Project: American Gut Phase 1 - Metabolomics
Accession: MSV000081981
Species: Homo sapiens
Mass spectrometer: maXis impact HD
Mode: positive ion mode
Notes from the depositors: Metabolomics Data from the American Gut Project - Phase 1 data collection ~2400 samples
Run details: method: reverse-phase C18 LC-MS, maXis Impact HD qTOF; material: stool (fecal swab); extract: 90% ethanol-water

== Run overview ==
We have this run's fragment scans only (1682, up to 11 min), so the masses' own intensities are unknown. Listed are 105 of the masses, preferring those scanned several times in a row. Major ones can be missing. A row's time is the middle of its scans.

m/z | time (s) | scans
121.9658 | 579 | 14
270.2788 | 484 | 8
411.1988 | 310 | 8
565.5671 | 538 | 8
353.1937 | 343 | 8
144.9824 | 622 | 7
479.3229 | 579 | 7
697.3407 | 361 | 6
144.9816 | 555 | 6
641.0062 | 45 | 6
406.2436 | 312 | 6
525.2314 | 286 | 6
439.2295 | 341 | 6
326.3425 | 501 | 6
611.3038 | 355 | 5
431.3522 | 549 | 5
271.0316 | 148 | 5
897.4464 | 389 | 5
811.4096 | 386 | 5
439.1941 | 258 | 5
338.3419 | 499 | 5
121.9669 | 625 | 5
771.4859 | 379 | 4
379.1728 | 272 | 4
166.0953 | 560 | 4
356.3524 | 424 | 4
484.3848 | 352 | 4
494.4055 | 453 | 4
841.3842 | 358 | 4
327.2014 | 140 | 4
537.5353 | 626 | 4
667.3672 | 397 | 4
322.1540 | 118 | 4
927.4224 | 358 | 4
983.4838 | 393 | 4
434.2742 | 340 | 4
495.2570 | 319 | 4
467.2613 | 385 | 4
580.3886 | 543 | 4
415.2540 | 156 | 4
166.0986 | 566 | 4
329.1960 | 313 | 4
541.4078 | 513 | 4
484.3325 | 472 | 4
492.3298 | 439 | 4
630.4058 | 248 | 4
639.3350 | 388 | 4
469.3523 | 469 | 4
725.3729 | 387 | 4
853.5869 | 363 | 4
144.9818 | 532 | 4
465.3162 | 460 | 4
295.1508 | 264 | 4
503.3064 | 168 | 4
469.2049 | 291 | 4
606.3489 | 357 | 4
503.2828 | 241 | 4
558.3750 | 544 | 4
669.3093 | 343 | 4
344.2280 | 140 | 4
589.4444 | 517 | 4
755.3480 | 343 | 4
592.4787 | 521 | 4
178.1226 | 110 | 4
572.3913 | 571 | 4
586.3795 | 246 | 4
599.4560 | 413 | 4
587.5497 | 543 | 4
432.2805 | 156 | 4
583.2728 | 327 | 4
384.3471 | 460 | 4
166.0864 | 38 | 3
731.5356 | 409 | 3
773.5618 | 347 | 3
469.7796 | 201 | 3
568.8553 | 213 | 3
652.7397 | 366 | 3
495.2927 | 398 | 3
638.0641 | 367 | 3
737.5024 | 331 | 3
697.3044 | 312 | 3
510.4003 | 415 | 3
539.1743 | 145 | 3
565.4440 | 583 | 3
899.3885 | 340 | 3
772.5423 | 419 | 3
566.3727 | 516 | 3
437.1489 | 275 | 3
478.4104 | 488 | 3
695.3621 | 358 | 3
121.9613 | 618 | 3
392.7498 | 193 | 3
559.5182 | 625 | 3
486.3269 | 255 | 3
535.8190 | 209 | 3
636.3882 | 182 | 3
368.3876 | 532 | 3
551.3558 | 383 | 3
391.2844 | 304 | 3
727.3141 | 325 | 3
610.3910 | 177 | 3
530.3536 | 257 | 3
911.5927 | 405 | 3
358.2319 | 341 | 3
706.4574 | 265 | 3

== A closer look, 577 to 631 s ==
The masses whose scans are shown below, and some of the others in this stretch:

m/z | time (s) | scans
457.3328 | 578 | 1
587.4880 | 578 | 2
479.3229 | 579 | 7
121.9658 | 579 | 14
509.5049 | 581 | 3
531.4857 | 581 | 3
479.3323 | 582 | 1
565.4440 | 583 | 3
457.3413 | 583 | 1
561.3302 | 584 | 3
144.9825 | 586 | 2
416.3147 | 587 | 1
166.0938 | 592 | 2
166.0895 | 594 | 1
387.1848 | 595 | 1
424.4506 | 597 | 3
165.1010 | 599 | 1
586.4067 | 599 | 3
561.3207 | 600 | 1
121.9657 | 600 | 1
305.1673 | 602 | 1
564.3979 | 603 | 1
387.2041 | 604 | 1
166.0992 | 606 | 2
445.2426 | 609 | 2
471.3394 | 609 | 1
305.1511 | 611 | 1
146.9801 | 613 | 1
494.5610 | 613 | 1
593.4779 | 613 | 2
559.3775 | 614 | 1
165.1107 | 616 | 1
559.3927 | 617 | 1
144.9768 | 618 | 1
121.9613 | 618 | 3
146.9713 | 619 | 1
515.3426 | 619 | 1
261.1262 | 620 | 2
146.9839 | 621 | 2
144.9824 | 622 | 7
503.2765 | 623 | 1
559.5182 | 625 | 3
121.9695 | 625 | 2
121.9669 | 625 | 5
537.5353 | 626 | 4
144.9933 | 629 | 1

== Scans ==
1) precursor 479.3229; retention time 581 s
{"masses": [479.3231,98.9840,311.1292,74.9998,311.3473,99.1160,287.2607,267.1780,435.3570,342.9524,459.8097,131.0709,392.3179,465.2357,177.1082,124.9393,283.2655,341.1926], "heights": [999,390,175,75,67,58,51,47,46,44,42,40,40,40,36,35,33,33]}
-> Low-mass fragments fit 131.0709 C6H11O3+, 99.1160 C7H15+.

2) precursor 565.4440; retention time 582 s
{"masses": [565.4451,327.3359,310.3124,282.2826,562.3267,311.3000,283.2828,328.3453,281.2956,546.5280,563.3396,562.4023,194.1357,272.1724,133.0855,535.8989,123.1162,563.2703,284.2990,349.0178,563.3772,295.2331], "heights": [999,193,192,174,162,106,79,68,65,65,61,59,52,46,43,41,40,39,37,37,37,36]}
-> Low-mass fragments fit 123.1162 C9H15+.

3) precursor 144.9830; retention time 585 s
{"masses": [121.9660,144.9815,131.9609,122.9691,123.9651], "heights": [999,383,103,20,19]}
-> Ion formula probably C5H2N2NaS+. A better scan would help confirm this. Much of the strong signal is not assigned to this ion.

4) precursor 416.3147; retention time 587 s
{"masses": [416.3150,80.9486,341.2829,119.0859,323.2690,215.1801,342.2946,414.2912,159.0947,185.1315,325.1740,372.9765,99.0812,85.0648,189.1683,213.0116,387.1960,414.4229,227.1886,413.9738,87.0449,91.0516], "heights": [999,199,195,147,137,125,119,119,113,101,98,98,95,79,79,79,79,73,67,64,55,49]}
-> Ion formula probably C26H42NO3+.

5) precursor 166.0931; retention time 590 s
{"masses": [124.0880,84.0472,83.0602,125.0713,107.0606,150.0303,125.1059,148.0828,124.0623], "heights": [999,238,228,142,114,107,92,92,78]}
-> Low-mass fragments fit 83.0602 C4H7N2+.

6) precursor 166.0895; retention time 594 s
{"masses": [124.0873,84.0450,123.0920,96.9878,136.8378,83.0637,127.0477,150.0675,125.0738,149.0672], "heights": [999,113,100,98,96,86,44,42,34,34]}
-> No confident match or formula.

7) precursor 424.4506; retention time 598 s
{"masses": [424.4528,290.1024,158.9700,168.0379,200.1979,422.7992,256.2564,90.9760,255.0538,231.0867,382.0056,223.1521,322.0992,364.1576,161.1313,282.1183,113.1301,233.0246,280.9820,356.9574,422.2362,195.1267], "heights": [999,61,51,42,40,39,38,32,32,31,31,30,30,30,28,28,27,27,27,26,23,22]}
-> Ion formula probably C28H58NO+. A better scan would help confirm this.

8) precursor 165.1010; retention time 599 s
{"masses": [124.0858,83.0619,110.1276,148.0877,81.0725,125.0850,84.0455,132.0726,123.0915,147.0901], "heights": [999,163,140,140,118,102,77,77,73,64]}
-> Low-mass fragments fit 124.0858 C6H10N3+, 123.0915 C7H11N2+.

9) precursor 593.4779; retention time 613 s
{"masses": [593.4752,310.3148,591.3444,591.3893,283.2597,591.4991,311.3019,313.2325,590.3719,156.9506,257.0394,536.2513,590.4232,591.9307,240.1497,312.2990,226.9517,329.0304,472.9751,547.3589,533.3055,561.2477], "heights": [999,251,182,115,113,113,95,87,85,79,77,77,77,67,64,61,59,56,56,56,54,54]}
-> Ion formula probably C36H65O6+. A better scan would help confirm this.

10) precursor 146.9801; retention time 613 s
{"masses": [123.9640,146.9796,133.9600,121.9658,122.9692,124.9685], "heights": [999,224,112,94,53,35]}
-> Likely inorganic or metal-containing ion. Estimated probability 0.80.

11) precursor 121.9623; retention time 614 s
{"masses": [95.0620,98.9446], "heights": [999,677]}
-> Likely inorganic or metal-containing ion. A better scan would help confirm this. Estimated probability 0.71.

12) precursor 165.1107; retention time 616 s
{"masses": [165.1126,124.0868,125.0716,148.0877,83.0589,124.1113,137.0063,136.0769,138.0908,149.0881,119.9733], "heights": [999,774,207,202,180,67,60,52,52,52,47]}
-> Unassigned.

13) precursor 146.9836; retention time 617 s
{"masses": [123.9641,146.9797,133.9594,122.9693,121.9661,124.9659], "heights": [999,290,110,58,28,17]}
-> Likely inorganic or metal-containing ion. Estimated probability 0.80.

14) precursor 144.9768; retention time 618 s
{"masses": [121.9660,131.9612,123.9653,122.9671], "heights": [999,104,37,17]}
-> Likely inorganic or metal-containing ion. A better scan would help confirm this. Estimated probability 0.60.

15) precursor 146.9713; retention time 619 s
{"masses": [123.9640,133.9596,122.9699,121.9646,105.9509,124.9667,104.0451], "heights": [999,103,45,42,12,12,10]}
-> Likely inorganic or metal-containing ion. Estimated probability 0.80.

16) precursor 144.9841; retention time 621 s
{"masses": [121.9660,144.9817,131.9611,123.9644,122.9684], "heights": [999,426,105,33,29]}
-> Ion formula probably C5H2N2NaS+. A better scan would help confirm this. Much of the strong signal is not assigned to this ion.

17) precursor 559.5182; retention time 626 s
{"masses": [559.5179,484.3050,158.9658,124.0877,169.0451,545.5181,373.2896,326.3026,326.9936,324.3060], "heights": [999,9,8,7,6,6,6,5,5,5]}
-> Ion formula probably C34H68N2NaO2+. This ion alone may not settle the call.

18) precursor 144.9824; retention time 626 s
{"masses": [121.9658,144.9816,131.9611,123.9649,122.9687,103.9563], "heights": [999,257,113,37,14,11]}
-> Likely inorganic or metal-containing ion. Estimated probability 0.80.

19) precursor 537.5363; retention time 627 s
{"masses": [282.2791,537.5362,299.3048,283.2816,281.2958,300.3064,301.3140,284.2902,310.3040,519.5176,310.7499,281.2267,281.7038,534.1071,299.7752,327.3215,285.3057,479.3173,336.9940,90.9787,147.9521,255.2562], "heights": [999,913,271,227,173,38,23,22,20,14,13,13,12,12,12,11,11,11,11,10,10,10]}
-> Tentatively N-[2-(hexadecanoylamino)ethyl]hexadecanamide, CCCCCCCCCCCCCCCC(=O)NCCNC(=O)CCCCCCCCCCCCCCC or a related isomer (C34H68N2O2, [M+H]+). Estimated probability 0.63. Likely class: Fatty Acyls. A better scan would help confirm this.
Peaks: 281.2958: C18H37N2+; 282.2791: C18H36NO+; 299.3048: C18H39N2O+; 537.5362: precursor

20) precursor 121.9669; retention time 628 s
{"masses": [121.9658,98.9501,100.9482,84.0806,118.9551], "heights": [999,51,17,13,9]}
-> Likely inorganic or metal-containing ion. Estimated probability 0.65.

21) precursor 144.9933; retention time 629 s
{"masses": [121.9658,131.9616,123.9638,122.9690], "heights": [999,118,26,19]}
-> Likely inorganic or metal-containing ion. Estimated probability 0.80.

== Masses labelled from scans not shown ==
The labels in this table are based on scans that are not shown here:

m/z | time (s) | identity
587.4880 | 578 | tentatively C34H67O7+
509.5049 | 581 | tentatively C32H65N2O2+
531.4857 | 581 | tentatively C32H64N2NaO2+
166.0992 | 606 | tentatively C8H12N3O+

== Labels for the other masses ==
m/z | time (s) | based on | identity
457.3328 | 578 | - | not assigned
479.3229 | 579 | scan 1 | not assigned
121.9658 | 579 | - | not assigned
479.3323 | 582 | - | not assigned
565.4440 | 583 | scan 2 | not assigned
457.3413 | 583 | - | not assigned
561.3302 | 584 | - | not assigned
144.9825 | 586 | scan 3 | tentatively C5H2N2NaS+ (the spectrum may be mixed)
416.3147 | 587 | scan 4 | tentatively C26H42NO3+
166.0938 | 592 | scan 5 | not assigned
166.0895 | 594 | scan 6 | not assigned
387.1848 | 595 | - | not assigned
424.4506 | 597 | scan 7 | tentatively C28H58NO+
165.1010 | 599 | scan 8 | not assigned
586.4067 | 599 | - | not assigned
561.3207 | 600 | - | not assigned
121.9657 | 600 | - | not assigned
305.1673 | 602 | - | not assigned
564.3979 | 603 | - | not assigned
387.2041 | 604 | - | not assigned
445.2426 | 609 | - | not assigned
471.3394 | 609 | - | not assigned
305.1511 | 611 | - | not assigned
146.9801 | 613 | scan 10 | probably an inorganic or metal-containing ion
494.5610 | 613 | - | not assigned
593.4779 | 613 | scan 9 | tentatively C36H65O6+
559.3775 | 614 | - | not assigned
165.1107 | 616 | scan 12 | not assigned
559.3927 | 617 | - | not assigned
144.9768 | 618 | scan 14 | probably an inorganic or metal-containing ion
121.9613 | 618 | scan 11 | probably an inorganic or metal-containing ion
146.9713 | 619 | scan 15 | probably an inorganic or metal-containing ion
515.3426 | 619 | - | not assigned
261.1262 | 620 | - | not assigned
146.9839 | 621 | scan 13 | probably an inorganic or metal-containing ion
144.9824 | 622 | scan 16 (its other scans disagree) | tentatively C5H2N2NaS+ (the spectrum may be mixed)
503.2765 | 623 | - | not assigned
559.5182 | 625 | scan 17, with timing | probably [M+Na]+ of the molecule that gives 537.5353 (tentatively N-[2-(hexadecanoylamino)ethyl]hexadecanamide or an isomer), usually a lab contaminant
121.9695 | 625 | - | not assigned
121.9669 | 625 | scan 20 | probably an inorganic or metal-containing ion
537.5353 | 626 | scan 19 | tentatively N-[2-(hexadecanoylamino)ethyl]hexadecanamide or an isomer, C34H68N2O2 [M+H]+, usually a lab contaminant
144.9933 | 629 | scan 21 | probably an inorganic or metal-containing ion

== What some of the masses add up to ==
- At 626 s, 2 masses probably come from one molecule, tentatively N-[2-(hexadecanoylamino)ethyl]hexadecanamide or an isomer (C34H68N2O2), usually a lab contaminant: 537.5353 [M+H]+ and 559.5182 [M+Na]+.